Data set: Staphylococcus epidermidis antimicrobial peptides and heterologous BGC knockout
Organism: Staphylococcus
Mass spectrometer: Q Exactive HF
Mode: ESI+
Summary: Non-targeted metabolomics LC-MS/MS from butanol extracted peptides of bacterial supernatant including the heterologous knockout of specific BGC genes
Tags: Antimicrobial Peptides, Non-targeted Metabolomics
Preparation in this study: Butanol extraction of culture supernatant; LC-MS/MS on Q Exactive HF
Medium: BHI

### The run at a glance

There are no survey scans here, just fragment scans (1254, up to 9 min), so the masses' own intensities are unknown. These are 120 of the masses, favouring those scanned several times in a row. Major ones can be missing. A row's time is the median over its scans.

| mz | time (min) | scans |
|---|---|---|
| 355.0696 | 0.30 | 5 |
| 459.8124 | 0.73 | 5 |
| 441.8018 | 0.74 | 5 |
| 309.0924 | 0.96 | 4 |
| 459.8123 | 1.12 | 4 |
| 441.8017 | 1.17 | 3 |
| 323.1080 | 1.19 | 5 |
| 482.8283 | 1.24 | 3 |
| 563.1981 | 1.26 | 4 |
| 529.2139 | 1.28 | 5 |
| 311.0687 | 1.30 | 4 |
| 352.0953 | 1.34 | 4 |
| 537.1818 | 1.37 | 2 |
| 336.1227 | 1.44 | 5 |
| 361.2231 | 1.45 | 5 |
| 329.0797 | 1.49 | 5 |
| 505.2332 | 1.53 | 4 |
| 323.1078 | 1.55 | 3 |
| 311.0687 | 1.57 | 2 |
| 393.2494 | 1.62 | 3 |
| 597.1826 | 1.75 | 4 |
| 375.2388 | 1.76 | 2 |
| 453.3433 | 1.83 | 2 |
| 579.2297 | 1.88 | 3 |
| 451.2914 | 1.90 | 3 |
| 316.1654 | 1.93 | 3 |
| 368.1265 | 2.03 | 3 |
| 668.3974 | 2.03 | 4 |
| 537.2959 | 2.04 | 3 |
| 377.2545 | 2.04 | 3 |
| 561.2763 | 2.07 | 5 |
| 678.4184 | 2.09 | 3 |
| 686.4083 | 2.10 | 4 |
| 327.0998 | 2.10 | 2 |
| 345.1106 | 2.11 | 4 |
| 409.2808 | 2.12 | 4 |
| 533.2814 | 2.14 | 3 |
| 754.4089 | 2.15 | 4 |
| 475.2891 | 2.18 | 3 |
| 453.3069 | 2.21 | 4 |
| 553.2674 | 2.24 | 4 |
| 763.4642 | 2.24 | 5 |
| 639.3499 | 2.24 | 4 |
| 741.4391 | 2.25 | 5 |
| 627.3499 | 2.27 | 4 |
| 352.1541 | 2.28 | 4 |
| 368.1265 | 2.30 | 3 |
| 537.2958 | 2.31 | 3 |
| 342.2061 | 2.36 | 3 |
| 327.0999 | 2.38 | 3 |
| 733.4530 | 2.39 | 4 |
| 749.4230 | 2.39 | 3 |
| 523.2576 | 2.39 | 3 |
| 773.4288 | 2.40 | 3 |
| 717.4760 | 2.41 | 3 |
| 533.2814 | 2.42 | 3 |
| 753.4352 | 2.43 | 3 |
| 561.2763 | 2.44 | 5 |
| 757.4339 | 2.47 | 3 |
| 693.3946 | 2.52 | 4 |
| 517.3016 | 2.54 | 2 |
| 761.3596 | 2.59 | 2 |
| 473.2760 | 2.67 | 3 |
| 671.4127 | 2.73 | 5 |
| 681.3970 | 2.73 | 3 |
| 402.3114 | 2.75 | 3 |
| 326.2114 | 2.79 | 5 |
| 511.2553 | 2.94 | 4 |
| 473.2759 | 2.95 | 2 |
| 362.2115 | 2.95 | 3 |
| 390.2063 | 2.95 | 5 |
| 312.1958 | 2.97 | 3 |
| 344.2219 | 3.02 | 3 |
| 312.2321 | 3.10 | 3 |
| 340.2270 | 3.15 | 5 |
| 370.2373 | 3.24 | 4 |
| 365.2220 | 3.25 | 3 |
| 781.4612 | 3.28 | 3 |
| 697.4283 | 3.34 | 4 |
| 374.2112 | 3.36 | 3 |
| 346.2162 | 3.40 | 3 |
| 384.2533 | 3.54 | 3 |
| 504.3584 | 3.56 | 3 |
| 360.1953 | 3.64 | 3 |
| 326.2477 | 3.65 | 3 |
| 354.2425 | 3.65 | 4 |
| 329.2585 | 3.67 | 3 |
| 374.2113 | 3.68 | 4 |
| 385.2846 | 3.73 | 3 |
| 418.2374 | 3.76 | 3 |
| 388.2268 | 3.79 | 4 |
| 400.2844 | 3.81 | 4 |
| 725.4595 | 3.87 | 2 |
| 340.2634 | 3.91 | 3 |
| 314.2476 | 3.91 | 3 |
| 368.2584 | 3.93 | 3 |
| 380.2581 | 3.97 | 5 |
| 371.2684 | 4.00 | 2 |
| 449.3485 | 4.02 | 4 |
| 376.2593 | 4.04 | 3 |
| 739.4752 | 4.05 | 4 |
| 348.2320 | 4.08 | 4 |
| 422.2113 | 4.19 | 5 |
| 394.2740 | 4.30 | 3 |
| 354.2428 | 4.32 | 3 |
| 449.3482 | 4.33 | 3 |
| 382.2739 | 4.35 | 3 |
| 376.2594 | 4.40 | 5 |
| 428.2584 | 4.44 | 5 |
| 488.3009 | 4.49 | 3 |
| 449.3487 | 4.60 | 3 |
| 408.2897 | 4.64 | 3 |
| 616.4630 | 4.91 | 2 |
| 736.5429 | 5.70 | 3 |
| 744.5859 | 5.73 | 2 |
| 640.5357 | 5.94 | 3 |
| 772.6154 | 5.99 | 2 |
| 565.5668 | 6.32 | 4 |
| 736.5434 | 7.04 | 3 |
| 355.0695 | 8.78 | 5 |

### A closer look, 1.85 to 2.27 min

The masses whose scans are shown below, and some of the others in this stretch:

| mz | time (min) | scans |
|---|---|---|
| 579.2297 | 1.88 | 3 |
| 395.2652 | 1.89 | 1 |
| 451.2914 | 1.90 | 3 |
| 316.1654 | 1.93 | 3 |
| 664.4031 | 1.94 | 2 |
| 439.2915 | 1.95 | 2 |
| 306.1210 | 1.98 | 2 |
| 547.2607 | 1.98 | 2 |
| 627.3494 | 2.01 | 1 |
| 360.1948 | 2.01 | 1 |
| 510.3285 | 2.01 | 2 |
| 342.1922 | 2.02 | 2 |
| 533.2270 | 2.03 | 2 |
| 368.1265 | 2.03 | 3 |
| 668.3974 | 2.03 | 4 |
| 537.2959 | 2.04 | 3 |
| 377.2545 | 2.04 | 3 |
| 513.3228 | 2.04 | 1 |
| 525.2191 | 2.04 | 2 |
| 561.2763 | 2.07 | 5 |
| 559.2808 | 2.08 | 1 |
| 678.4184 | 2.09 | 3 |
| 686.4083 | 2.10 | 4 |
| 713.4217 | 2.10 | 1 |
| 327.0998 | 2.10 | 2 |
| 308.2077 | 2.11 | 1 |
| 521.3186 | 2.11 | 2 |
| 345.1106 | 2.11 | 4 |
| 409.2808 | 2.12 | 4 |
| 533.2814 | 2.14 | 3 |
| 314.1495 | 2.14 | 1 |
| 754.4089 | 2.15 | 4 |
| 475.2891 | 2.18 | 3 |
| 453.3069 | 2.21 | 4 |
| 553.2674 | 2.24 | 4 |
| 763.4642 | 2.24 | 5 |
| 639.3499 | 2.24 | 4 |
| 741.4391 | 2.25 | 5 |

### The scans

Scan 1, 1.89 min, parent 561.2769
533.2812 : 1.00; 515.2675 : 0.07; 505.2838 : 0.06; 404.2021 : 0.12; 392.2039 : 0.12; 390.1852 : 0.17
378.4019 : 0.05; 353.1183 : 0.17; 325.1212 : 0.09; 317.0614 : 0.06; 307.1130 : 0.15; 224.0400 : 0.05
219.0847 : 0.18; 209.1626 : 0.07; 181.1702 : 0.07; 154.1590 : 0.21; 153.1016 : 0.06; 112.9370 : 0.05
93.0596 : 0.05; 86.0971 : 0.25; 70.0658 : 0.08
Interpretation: Fragments with one fitting formula: 154.1590 C10H20N+, 86.0971 C5H12N+, 70.0658 C4H8N+. Formula: undetermined. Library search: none.

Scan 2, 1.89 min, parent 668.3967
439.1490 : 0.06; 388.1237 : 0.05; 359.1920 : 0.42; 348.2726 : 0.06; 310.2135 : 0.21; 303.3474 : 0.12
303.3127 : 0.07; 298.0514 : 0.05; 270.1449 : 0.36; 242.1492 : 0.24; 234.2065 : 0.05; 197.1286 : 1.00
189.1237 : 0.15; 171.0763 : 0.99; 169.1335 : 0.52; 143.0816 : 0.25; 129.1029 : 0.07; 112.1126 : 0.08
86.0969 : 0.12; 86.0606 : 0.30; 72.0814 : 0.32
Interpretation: Fragments with one fitting formula: 169.1335 C9H17N2O+, 143.0816 C6H11N2O2+, 129.1029 C6H13N2O+, 112.1126 C7H14N+, 86.0969 C5H12N+, 86.0606 C4H8NO+, 72.0814 C4H10N+. Formula: undetermined. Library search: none.

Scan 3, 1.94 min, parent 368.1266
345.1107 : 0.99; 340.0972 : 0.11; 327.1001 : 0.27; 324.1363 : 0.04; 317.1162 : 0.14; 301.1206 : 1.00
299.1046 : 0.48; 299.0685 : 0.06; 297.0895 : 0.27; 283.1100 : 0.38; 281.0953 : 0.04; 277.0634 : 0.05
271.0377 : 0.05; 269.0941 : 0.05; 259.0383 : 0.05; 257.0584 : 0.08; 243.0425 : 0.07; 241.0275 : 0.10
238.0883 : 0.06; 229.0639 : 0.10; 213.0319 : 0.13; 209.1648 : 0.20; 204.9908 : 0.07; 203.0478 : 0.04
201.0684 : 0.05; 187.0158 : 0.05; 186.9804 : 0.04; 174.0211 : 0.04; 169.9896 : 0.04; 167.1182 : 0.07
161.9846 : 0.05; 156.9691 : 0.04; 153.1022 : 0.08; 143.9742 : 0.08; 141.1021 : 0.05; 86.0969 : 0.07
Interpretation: Probably not a sample metabolite as such: iron adduct ion, FeC15H26N3O4+.

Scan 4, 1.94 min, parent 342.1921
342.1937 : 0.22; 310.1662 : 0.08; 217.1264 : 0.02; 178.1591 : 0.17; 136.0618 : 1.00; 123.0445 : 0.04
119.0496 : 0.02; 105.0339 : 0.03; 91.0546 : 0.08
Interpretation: Fragments with one fitting formula: 136.0618 C5H6N5+, 91.0546 C7H7+. Tentative formulas, best first: C18H24N5O2+, score 0.34. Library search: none.

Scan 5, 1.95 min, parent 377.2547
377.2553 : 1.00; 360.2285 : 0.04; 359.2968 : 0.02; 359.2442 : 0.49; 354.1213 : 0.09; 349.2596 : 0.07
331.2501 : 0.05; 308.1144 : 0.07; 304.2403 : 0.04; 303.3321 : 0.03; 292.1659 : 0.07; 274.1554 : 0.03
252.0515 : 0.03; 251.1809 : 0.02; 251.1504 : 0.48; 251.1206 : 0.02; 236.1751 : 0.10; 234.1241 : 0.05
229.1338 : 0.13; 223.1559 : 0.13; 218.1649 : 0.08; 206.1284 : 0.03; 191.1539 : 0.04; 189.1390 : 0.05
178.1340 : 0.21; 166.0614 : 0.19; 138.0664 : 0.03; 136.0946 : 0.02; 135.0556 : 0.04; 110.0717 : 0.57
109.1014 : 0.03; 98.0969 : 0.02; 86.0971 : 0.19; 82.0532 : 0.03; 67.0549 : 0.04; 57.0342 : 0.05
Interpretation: Ion formula C20H33N4O3+; adduct and structure open.
Annotated peaks:
- 57.0342 C3H5O+
- 67.0549 C5H7+
- 86.0971 C5H12N+
- 109.1014 C8H13+
- 110.0717 C5H8N3+
- 135.0556 C7H7N2O+
- 138.0664 C6H8N3O+
- 166.0614 C7H8N3O2+
- 178.1340 C10H16N3+
- 189.1390 C12H17N2+
- 191.1539 C12H19N2+
- 206.1284 C11H16N3O+
- 218.1649 C13H20N3+
- 223.1559 C11H19N4O+
- 229.1338 C14H17N2O+
- 234.1241 C12H16N3O2+
- 251.1504 C12H19N4O2+
- 274.1554 C15H20N3O2+
- 292.1659 C15H22N3O3+
- 331.2501 C19H31N4O+
- 359.2442 C20H31N4O2+
- 360.2285 C20H30N3O3+
- 377.2553 C20H33N4O3+ (precursor)

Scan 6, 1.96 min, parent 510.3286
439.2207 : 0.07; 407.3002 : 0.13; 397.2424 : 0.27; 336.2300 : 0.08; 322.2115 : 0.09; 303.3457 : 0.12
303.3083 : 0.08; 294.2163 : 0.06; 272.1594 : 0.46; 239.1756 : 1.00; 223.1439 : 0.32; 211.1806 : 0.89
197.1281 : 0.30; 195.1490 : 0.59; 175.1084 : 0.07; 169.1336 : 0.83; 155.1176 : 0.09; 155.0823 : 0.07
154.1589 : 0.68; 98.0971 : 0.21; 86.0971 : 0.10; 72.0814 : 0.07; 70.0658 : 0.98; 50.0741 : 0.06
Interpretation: Fragments with one fitting formula: 169.1336 C9H17N2O+, 155.0823 C7H11N2O2+, 98.0971 C6H12N+, 86.0971 C5H12N+, 72.0814 C4H10N+, 70.0658 C4H8N+. Formula: undetermined. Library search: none.

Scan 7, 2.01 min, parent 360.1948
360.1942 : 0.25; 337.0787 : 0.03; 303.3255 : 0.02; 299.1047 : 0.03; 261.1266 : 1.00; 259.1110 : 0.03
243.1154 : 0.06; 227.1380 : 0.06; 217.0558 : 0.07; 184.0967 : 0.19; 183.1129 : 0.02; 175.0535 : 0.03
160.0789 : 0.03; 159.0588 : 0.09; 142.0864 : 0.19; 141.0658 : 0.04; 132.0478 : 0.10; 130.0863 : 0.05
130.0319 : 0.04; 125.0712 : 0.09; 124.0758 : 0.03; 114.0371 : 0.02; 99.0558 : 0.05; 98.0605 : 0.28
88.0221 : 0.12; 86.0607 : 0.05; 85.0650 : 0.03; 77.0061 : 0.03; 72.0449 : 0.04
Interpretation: Fragments with one fitting formula: 142.0864 C7H12NO2+, 130.0863 C6H12NO2+, 125.0712 C6H9N2O+, 99.0558 C4H7N2O+, 98.0605 C5H8NO+, 86.0607 C4H8NO+. Tentative formulas, best first: C16H30N3O4S+, score 0.40. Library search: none.

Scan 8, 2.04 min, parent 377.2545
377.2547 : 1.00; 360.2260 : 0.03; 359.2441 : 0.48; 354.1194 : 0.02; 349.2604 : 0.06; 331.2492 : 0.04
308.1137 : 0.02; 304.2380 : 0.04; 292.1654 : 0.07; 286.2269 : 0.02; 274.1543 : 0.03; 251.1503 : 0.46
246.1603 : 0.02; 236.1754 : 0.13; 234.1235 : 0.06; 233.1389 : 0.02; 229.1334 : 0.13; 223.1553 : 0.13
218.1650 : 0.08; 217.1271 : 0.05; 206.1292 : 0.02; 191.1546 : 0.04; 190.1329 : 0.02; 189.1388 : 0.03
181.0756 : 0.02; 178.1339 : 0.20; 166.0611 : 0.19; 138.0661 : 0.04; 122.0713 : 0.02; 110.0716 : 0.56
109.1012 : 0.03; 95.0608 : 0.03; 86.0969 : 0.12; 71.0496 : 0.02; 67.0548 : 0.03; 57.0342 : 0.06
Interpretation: Ion formula C20H33N4O3+; adduct and structure open.
Annotated peaks:
- 57.0342 C3H5O+
- 67.0548 C5H7+
- 86.0969 C5H12N+
- 95.0608 C5H7N2+
- 109.1012 C8H13+
- 110.0716 C5H8N3+
- 138.0661 C6H8N3O+
- 166.0611 C7H8N3O2+
- 178.1339 C10H16N3+
- 189.1388 C12H17N2+
- 191.1546 C12H19N2+
- 218.1650 C13H20N3+
- 223.1553 C11H19N4O+
- 229.1334 C14H17N2O+
- 234.1235 C12H16N3O2+
- 236.1754 C13H22N3O+
- 251.1503 C12H19N4O2+
- 292.1654 C15H22N3O3+
- 331.2492 C19H31N4O+
- 349.2604 C19H33N4O2+
- 359.2441 C20H31N4O2+
- 377.2547 C20H33N4O3+ (precursor)

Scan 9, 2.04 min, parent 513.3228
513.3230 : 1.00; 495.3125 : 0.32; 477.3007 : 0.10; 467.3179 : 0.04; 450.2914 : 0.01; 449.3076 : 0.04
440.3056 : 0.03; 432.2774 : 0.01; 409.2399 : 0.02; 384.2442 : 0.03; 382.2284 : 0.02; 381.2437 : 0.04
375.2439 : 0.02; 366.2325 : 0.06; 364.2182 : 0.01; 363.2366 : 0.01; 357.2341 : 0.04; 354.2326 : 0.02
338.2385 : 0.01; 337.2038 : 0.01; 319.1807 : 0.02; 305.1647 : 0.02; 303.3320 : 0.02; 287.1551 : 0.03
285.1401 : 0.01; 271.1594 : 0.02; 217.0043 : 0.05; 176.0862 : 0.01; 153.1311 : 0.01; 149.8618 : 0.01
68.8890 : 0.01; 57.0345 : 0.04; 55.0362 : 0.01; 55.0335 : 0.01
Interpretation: Losses from the precursor: H2O to 495.3125, CH2O2 to 467.3179, CH2O2 + H2O to 449.3076. Formula: undetermined. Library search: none.

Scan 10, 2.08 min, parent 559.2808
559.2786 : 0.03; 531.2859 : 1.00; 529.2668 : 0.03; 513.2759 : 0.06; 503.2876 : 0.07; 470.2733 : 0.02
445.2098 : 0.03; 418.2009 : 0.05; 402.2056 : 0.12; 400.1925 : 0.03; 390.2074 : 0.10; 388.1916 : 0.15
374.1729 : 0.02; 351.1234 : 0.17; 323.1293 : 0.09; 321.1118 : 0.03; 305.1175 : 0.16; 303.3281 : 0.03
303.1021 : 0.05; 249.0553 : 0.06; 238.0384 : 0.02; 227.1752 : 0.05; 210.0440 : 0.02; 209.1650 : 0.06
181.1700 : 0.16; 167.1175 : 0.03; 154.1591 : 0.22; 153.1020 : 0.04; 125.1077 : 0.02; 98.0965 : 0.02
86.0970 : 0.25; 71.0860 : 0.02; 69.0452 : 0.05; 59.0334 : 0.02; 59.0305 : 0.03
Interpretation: Tentative formulas, best first: C33H39N2O6+, score 0.55. The first would be C33H38N2O6 as [M+H]+. Under C33H39N2O6+: assigned ions: 531.2859 C32H39N2O5+, 513.2759 C32H37N2O4+, 390.2074 C25H28NO3+, 388.1916 C25H26NO3+, 351.1234 C21H19O5+, 323.1293 C20H19O4+, 305.1175 C20H17O3+, 303.1021 C20H15O3+, 249.0553 C16H9O3+, 227.1752 C12H23N2O2+, 209.1650 C12H21N2O+, 181.1700 C11H21N2+, 154.1591 C10H20N+, 86.0970 C5H12N+, 69.0452 C3H5N2+. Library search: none.

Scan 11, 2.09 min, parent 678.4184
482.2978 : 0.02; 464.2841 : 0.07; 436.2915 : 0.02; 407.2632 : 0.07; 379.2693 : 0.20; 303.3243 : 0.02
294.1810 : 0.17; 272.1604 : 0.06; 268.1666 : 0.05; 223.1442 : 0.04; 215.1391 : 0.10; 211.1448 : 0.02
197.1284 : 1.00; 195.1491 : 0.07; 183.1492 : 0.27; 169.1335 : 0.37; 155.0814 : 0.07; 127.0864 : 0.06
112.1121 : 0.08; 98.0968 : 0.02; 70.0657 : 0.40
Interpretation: Ion formula probably C33H56N7O8+. This ion alone may not settle the call.
Annotated peaks:
- 70.0657 C4H8N+
- 112.1121 C7H14N+
- 127.0864 C6H11N2O+
- 155.0814 C7H11N2O2+
- 169.1335 C9H17N2O+
- 183.1492 C10H19N2O+
- 195.1491 C11H19N2O+
- 197.1284 C10H17N2O2+
- 215.1391 C10H19N2O3+
- 268.1666 C13H22N3O3+
- 272.1604 C12H22N3O4+
- 294.1810 C13H22N6O2+•
- 379.2693 C19H39O7+
- 407.2632 C16H35N6O6+
- 464.2841 C18H38N7O7+

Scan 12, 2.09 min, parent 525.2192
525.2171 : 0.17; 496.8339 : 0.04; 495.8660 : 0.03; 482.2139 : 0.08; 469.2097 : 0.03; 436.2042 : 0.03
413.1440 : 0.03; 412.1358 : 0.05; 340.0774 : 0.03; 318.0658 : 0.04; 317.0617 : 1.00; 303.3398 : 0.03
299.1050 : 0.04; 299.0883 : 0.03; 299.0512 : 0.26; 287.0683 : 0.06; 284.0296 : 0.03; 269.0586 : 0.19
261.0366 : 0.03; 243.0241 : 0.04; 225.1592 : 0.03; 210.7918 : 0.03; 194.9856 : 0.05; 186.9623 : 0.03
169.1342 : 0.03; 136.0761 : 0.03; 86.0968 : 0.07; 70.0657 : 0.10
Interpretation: Fragments with one fitting formula: 86.0968 C5H12N+, 70.0657 C4H8N+. Formula: undetermined. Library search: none.

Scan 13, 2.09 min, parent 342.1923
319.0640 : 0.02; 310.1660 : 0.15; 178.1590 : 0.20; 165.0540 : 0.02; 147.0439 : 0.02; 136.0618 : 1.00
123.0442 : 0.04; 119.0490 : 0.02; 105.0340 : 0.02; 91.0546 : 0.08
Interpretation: Losses from the precursor: CH4O to 310.1660. Tentative formulas, best first: C18H24N5O2+, score 0.83. The first would be C18H23N5O2 as [M+H]+. Under C18H24N5O2+: fragments: 178.1590 C12H20N+, 136.0618 C5H6N5+, 91.0546 C7H7+. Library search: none.

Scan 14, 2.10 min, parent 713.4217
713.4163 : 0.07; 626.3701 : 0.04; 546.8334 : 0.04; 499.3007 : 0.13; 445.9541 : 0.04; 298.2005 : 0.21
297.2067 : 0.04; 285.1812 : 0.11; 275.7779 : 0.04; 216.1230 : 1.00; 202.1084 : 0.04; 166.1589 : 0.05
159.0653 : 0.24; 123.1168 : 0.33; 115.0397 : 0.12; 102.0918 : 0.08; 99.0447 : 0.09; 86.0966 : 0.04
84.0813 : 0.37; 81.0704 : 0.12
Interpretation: Ion formula probably C36H61N2O12+.
Annotated peaks:
- 81.0704 C6H9+
- 84.0813 C5H10N+
- 99.0447 C5H7O2+
- 102.0918 C5H12NO+
- 115.0397 C5H7O3+
- 123.1168 C9H15+
- 159.0653 C7H11O4+
- 166.1589 C11H20N+
- 216.1230 C10H18NO4+
- 285.1812 C14H25N2O4+
- 713.4163 C36H61N2O12+ (precursor)

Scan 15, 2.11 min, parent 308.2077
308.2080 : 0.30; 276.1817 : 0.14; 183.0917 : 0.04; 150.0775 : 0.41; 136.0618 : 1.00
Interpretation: Losses from the precursor: CH4O to 276.1817. Fragments with one fitting formula: 150.0775 C6H8N5+, 136.0618 C5H6N5+. Tentative formulas, best first: C15H26N5O2+, score 0.42. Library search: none.

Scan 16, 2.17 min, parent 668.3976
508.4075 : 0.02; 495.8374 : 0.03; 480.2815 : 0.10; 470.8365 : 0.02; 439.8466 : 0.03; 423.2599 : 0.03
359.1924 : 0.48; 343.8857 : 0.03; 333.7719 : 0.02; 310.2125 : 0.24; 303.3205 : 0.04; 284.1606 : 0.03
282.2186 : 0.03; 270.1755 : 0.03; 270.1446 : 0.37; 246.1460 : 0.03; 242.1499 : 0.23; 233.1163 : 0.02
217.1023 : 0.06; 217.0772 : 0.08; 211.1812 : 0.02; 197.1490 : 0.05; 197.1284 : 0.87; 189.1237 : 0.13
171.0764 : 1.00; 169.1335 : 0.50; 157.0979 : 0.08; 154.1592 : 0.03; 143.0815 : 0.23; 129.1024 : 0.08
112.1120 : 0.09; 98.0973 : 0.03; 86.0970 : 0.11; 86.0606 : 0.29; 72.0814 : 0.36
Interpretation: Fragments with one fitting formula: 171.0764 C7H11N2O3+, 169.1335 C9H17N2O+, 157.0979 C7H13N2O2+, 143.0815 C6H11N2O2+, 129.1024 C6H13N2O+, 112.1120 C7H14N+, 86.0970 C5H12N+, 86.0606 C4H8NO+, 72.0814 C4H10N+. Formula: undetermined. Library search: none.

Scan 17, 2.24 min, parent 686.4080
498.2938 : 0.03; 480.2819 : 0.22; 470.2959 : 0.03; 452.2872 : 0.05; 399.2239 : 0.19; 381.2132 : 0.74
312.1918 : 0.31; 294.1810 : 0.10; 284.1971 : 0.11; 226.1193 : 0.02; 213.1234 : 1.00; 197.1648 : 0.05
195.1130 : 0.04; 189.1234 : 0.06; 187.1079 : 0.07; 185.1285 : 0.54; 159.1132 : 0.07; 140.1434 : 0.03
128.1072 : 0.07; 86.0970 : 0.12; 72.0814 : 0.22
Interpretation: Ion formula probably C31H56N7O10+. This spectrum alone may not be enough to confirm it.
Annotated peaks:
- 72.0814 C4H10N+
- 86.0970 C5H12N+
- 128.1072 C7H14NO+
- 159.1132 C7H15N2O2+
- 185.1285 C9H17N2O2+
- 187.1079 C8H15N2O3+
- 189.1234 C8H17N2O3+
- 197.1648 C11H21N2O+
- 213.1234 C10H17N2O3+
- 284.1971 C14H26N3O3+
- 312.1918 C15H26N3O4+

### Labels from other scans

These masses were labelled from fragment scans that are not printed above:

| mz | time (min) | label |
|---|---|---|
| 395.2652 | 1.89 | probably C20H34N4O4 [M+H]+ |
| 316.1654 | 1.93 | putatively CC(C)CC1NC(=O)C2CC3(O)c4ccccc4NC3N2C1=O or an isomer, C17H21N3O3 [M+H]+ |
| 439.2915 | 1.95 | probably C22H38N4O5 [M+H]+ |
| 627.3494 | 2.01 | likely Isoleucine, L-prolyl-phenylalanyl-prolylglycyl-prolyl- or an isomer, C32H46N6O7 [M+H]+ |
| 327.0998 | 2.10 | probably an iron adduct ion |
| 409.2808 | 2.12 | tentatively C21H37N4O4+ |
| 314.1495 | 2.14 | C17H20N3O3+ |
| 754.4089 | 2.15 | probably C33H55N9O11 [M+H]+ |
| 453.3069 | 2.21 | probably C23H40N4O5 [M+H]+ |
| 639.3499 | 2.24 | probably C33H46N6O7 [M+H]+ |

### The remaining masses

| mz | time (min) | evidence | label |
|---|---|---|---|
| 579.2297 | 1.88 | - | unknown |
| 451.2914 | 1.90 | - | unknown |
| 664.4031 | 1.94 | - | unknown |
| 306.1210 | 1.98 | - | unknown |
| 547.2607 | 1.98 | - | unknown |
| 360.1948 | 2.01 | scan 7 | unknown |
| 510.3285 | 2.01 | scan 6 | unknown |
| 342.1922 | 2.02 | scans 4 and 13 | unknown |
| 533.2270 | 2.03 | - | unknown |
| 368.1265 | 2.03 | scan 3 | probably an iron adduct ion |
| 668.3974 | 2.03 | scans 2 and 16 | unknown |
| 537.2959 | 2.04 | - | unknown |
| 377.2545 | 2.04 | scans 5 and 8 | C20H33N4O3+ |
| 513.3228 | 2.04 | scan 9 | unknown |
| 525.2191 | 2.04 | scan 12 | unknown |
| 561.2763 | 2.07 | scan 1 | unknown |
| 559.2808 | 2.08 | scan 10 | unknown |
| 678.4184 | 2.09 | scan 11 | tentatively C33H56N7O8+ |
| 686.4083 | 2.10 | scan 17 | tentatively C31H56N7O10+ |
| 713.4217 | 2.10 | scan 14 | tentatively C36H61N2O12+ |
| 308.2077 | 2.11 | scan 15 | unknown |
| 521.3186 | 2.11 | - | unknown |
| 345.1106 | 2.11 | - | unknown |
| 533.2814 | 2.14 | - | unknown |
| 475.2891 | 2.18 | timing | probably [M+Na]+ of the molecule that gives 453.3069 (C23H40N4O5) |
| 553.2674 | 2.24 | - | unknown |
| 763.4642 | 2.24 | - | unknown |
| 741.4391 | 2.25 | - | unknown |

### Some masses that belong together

- At 2.21 min, 2 masses probably come from one molecule, C23H40N4O5: 453.3069 [M+H]+ and 475.2891 [M+Na]+.